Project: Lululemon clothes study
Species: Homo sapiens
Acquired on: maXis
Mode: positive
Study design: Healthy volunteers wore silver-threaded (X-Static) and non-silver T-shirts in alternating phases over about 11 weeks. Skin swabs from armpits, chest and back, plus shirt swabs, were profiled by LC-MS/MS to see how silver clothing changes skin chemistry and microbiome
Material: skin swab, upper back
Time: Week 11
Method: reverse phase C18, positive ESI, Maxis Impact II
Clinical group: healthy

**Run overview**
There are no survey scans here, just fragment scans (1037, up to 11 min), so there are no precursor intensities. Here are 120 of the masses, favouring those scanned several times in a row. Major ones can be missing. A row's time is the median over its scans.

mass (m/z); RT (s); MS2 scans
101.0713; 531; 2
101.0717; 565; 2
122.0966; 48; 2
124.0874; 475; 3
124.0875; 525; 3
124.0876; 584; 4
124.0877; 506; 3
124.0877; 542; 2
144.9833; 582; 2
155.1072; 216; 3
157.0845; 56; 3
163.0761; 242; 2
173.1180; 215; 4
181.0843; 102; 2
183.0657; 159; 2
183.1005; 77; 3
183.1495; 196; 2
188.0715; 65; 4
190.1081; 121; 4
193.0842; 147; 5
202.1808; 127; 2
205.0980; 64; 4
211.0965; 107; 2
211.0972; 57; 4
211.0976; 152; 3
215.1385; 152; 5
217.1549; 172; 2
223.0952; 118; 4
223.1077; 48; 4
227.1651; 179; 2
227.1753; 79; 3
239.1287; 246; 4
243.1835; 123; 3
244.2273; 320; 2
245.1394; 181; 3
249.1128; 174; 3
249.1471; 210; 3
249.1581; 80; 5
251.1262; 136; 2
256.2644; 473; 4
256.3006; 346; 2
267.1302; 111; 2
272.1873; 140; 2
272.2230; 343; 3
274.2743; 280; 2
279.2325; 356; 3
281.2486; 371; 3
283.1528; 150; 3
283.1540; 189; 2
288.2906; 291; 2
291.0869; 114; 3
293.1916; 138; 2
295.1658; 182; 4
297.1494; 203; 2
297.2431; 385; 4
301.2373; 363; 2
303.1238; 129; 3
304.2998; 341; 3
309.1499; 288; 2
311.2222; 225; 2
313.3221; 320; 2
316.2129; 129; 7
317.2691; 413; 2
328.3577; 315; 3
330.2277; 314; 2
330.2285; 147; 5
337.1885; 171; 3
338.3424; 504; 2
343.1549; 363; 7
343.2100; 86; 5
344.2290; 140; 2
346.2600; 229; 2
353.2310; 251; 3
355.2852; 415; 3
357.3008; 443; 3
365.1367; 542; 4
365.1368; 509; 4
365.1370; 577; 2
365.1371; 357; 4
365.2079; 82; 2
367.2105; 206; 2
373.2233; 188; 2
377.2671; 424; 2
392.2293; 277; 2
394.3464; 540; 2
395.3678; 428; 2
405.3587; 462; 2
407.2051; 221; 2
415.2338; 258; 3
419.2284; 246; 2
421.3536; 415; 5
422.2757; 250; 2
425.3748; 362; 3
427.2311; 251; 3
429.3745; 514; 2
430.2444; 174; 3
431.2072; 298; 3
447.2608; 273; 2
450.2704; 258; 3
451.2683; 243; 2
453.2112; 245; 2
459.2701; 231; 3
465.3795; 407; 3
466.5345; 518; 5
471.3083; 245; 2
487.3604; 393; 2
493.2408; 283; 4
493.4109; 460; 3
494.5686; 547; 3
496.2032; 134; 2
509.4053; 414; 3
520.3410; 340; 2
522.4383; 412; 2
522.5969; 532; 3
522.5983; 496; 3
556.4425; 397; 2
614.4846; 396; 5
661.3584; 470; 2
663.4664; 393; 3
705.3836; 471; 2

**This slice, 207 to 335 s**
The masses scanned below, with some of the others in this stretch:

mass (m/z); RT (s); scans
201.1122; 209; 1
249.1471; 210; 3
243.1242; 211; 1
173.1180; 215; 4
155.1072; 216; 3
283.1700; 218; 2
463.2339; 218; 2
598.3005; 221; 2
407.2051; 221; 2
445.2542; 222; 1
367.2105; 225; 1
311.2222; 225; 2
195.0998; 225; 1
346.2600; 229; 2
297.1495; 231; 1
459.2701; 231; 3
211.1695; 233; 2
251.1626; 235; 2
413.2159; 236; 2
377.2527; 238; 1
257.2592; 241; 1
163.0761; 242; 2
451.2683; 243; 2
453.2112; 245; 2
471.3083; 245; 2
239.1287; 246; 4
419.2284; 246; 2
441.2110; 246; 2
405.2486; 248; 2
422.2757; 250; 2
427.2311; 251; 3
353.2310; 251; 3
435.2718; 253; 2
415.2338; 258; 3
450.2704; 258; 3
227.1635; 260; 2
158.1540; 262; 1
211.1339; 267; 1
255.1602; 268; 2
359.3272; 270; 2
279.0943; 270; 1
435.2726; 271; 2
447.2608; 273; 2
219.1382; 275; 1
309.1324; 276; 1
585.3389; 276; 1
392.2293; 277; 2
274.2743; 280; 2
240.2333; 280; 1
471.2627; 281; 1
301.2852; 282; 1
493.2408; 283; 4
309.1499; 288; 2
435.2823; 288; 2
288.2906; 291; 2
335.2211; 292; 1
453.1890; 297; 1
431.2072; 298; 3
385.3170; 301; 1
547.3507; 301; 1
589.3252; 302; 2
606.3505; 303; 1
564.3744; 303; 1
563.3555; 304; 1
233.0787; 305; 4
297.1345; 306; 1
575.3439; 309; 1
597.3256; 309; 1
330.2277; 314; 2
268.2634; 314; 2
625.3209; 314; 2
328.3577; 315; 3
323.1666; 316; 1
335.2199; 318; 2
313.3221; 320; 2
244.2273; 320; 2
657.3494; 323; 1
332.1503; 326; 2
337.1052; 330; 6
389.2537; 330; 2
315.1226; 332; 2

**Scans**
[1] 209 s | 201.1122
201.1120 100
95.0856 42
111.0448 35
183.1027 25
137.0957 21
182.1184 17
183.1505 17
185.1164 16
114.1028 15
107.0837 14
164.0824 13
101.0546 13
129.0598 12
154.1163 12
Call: Tentative composition C10H17O4+. Confidence 0.81.
Peak formulas, by exact mass: m/z 201.1120 C10H17O4+ precursor; m/z 183.1027 C10H15O3+ (loss of H2O); m/z 137.0957 C9H13O+ (loss of CH2O2 + H2O); m/z 111.0448 C6H7O2+ (loss of C4H10O2); m/z 95.0856 C7H11+

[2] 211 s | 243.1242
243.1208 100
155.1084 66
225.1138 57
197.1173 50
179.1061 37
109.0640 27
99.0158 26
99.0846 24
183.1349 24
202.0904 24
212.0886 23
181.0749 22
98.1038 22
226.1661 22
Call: Tentative composition C12H19O5+. A better scan would help confirm this.

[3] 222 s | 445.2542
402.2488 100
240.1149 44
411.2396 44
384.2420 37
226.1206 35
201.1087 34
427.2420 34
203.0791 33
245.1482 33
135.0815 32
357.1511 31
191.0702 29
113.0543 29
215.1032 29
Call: Mass differences fit H2O to 427.2420, HNCO to 402.2488. No confident formula. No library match.

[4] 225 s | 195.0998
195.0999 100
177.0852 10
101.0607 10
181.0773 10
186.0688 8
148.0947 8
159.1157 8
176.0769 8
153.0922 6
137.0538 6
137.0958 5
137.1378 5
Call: Tentative composition C9H16NaO3+. Another ion of the same compound would help confirm this.

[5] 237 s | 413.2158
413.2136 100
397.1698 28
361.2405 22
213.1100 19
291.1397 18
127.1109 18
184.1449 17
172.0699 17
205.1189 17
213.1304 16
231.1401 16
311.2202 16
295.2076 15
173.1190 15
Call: Tentative composition C19H34NaO8+. Another ion of the same compound would help confirm this.

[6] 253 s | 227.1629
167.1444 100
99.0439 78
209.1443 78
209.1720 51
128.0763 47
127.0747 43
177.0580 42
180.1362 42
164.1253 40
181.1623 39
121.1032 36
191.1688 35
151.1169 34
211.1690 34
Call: Tentative composition C13H23O3+. Some main peaks are unassigned, so the spectrum may be mixed.

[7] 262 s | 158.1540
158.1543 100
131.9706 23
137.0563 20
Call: Tentative composition C9H20NO+. A better scan would help confirm this.

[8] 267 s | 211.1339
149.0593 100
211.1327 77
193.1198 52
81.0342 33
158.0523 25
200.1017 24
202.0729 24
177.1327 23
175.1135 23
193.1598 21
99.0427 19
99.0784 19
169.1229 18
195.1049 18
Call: Tentative composition C12H19O3+.

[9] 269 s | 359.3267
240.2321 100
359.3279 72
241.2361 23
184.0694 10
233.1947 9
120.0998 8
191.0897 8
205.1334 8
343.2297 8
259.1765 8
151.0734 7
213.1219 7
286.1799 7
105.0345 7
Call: Tentatively CCCCCCCCCCCC(=O)NCCC[N+](C)(C)CC(O)CO or a related isomer (C20H43N2O3, [M]+). Confidence 0.68. Likely class: Fatty Acyls. A better scan would help confirm this.
Peak formulas, by exact mass: m/z 359.3279 C20H43N2O3+ precursor; m/z 240.2321 C15H30NO+; m/z 105.0345 C7H5O+

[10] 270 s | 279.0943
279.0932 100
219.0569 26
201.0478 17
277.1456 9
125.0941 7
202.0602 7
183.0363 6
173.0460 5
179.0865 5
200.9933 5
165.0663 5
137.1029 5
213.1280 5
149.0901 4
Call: Tentative composition C18H16OP+.

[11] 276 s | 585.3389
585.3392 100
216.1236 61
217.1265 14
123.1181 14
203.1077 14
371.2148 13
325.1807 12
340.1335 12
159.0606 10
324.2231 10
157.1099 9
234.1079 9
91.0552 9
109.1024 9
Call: Small ions: 123.1181 C9H15+, 109.1024 C8H13+. No confident formula. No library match.

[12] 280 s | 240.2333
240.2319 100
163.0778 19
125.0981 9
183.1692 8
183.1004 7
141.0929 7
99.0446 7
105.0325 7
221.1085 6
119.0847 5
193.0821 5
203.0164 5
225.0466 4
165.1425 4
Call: Tentative composition C15H30NO+. A better scan would help confirm this.

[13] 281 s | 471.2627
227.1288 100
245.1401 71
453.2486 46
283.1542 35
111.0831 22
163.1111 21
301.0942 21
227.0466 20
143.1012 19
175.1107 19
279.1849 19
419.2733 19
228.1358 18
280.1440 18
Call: Ranked ion formulas (unconfirmed): C22H39N4O5S+, score 0.22. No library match.

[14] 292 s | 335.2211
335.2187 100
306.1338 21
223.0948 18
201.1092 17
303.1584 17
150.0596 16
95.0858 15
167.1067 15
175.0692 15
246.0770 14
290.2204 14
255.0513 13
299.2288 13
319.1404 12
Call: Tentative composition C20H31O4+. A better scan would help confirm this. Some main peaks are unassigned, so the spectrum may be mixed.

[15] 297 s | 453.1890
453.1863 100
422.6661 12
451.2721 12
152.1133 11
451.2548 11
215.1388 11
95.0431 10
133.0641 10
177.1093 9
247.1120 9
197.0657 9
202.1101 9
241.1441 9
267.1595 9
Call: Ion formula C24H30NaO7+; adduct and structure open. Another ion of the same compound would help confirm this.

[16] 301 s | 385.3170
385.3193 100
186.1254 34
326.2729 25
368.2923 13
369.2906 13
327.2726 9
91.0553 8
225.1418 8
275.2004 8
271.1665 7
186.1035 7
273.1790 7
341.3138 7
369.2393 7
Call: Tentative composition C20H41N4O3+. A better scan would help confirm this.

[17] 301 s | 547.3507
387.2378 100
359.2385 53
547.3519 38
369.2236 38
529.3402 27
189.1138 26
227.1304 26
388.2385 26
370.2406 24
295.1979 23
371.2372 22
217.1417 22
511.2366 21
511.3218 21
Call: Tentative composition C28H51O10+.
Peak formulas, by exact mass: m/z 547.3519 C28H51O10+ precursor; m/z 529.3402 C28H49O9+ (loss of H2O); m/z 511.3218 C28H47O8+ (loss of 2 H2O); m/z 387.2378 C20H35O7+; m/z 369.2236 C20H33O6+; m/z 227.1304 C12H19O4+; m/z 217.1417 C11H21O4+; m/z 189.1138 C9H17O4+

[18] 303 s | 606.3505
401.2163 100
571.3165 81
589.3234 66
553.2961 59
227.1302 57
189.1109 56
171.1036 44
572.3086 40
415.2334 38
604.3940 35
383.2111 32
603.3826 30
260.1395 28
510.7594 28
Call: Ion formula C29H52NO12+; adduct and structure open. Confidence 0.95. Likely class: Glycerolipids. A better scan would help confirm this.
Peak formulas, by exact mass: m/z 589.3234 C29H49O12+ (loss of NH3); m/z 572.3086 C28H46NO11+; m/z 571.3165 C29H47O11+ (loss of H2O + NH3); m/z 553.2961 C29H45O10+ (loss of 2 H2O + NH3); m/z 415.2334 C21H35O8+; m/z 401.2163 C20H33O8+; m/z 383.2111 C20H31O7+; m/z 189.1109 C9H17O4+

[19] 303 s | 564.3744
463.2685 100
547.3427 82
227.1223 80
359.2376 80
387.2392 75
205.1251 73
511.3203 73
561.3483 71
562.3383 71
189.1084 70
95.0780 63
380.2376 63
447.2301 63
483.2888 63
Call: Tentative composition C28H54NO10+. Another ion of the same compound would help confirm this.

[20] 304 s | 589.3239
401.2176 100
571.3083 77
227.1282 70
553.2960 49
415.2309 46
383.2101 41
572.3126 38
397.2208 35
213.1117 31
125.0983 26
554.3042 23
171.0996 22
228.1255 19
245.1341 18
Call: Tentative composition C29H49O12+.
Peak formulas, by exact mass: m/z 571.3083 C29H47O11+ (loss of H2O); m/z 553.2960 C29H45O10+ (loss of 2 H2O); m/z 415.2309 C21H35O8+; m/z 401.2176 C20H33O8+; m/z 397.2208 C21H33O7+; m/z 383.2101 C20H31O7+; m/z 245.1341 C19H17+; m/z 227.1282 C12H19O4+; m/z 213.1117 C11H17O4+

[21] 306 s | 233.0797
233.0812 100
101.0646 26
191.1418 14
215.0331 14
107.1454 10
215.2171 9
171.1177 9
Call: Tentative composition C11H14NaO4+. A better scan would help confirm this.

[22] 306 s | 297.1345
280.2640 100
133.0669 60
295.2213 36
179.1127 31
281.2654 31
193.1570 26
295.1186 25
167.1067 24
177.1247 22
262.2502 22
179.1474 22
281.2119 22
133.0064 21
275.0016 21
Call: No confident formula. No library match.

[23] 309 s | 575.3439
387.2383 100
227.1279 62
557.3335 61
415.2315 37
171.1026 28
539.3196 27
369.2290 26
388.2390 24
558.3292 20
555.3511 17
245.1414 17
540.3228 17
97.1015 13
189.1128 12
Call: Tentative composition C29H51O11+.
Peak formulas, by exact mass: m/z 557.3335 C29H49O10+ (loss of H2O); m/z 539.3196 C29H47O9+ (loss of 2 H2O); m/z 415.2315 C21H35O8+; m/z 387.2383 C20H35O7+; m/z 369.2290 C20H33O6+; m/z 245.1414 C12H21O5+; m/z 227.1279 C12H19O4+; m/z 189.1128 C9H17O4+; m/z 171.1026 C9H15O3+; m/z 97.1015 C7H13+

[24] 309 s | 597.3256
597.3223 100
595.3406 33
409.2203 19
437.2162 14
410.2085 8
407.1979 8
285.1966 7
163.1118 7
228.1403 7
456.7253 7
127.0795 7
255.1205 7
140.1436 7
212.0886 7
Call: Ion formula C29H50NaO11+; adduct and structure open. Another ion of the same compound would help confirm this.

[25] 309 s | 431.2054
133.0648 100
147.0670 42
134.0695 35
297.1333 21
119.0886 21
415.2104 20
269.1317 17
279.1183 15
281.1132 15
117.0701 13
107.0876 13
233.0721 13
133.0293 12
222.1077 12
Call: Tentative composition C24H31O7+. Confidence 0.52.
Peak formulas, by exact mass: m/z 297.1333 C15H21O6+; m/z 269.1317 C21H17+; m/z 147.0670 C6H11O4+; m/z 133.0648 C9H9O+; m/z 133.0293 C8H5O2+; m/z 117.0701 C9H9+

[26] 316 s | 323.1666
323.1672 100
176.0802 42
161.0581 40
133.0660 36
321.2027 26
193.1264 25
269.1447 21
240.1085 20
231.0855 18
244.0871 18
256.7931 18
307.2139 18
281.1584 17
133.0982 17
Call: Mass differences fit C2H2O to 281.1584. No confident formula. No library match.

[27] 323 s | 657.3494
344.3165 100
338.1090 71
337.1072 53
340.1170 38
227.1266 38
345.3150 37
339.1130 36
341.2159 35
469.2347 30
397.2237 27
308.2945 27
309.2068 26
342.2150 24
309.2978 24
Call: Ranked ion formulas (unconfirmed): C34H49N4O9+, score 0.13. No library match.

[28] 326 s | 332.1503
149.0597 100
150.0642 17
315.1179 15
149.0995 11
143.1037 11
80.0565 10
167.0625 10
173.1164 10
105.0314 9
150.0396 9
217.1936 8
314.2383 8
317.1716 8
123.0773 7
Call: Ion C18H22NO5+, likely [M+NH4]+ of C18H18O5; structure open. A better scan would help confirm this. Confidence 0.71.
Chance of each structure for C18H18O5 [M+NH4]+: Diethylene glycol dibenzoate, O=C(OCCOCCOC(=O)c1ccccc1)c1ccccc1 (0.32); not listed (0.68)
Peak formulas, by exact mass: m/z 173.1164 C9H17O3+; m/z 150.0396 C4H8NO5+; m/z 149.0597 C9H9O2+

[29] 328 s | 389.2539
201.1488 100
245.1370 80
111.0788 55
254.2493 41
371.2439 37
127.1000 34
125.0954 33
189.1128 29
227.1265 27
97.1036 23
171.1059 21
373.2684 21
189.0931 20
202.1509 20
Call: Ion formula C20H37O7+; adduct and structure open. A better scan would help confirm this.

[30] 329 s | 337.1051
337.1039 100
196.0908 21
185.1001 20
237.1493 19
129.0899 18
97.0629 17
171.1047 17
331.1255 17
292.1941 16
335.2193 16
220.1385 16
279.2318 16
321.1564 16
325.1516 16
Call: Ion formula C18H18NaO5+; adduct and structure open. Another ion of the same compound would help confirm this. Some main peaks are unassigned, so the spectrum may be mixed.

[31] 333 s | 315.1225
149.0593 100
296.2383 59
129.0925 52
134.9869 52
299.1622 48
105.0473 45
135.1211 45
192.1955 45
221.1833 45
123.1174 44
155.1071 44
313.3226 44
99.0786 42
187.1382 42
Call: Tentative composition C18H19O5+. A better scan would help confirm this. Some main peaks are unassigned, so the spectrum may be mixed.

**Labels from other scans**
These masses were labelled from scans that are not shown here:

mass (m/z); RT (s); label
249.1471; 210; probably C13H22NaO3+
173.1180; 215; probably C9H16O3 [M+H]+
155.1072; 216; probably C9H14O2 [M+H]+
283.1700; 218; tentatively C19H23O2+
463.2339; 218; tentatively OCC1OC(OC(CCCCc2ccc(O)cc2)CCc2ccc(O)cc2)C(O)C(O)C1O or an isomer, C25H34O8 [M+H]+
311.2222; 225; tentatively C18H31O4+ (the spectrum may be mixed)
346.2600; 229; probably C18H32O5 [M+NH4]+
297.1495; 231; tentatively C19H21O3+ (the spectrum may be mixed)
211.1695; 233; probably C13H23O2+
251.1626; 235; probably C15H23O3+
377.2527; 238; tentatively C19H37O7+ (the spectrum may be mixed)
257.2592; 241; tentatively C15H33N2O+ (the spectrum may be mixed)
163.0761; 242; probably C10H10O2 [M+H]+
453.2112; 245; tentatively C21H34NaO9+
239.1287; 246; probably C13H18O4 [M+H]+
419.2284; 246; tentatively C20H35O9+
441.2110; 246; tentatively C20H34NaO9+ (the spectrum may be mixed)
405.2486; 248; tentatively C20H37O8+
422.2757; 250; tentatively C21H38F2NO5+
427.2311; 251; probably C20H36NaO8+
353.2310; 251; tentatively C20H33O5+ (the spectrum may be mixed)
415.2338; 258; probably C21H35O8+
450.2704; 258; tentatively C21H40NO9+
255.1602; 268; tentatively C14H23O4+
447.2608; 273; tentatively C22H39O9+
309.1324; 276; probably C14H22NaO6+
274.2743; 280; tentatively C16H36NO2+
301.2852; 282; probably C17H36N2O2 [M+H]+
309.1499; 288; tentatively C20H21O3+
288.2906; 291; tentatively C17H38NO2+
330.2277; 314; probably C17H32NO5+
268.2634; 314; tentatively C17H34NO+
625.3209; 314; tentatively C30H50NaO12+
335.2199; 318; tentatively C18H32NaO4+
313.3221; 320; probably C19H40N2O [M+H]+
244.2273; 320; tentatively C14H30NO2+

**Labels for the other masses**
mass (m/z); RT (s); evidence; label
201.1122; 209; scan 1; tentatively C10H17O4+
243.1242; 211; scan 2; tentatively C12H19O5+
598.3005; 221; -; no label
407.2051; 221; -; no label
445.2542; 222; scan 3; no label
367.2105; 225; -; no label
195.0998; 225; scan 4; tentatively C9H16NaO3+
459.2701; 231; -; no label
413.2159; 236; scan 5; tentatively C19H34NaO8+
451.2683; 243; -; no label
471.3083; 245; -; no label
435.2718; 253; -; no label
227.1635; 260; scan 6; tentatively C13H23O3+ (the spectrum may be mixed)
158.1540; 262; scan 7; tentatively C9H20NO+
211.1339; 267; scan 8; tentatively C12H19O3+
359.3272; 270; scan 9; tentatively CCCCCCCCCCCC(=O)NCCC[N+](C)(C)CC(O)CO or an isomer, C20H43N2O3 [M]+, usually a lab contaminant
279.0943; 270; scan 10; tentatively C18H16OP+
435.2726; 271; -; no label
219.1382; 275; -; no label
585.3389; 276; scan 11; no label
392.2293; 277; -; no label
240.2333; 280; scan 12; tentatively C15H30NO+
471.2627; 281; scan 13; no label
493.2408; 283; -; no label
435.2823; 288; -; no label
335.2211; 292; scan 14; tentatively C20H31O4+ (the spectrum may be mixed)
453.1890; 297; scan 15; probably C24H30NaO7+
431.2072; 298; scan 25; tentatively C24H31O7+
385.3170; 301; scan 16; tentatively C20H41N4O3+
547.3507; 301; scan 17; tentatively C28H51O10+
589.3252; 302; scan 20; tentatively C29H49O12+
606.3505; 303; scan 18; probably C29H52NO12+
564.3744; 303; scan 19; tentatively C28H54NO10+
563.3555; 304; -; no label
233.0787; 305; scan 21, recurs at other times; tentatively C11H14NaO4+ (perhaps background, or a peak's tail)
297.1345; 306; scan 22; no label
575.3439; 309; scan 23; tentatively C29H51O11+
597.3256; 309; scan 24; probably C29H50NaO11+
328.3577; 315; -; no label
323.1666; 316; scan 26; no label
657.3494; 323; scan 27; no label
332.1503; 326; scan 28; probably C18H18O5 [M+NH4]+
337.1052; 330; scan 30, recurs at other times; probably C18H18NaO5+ (the spectrum may be mixed) (perhaps background, or a peak's tail)
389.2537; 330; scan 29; probably C20H37O7+
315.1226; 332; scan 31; tentatively C18H19O5+ (the spectrum may be mixed)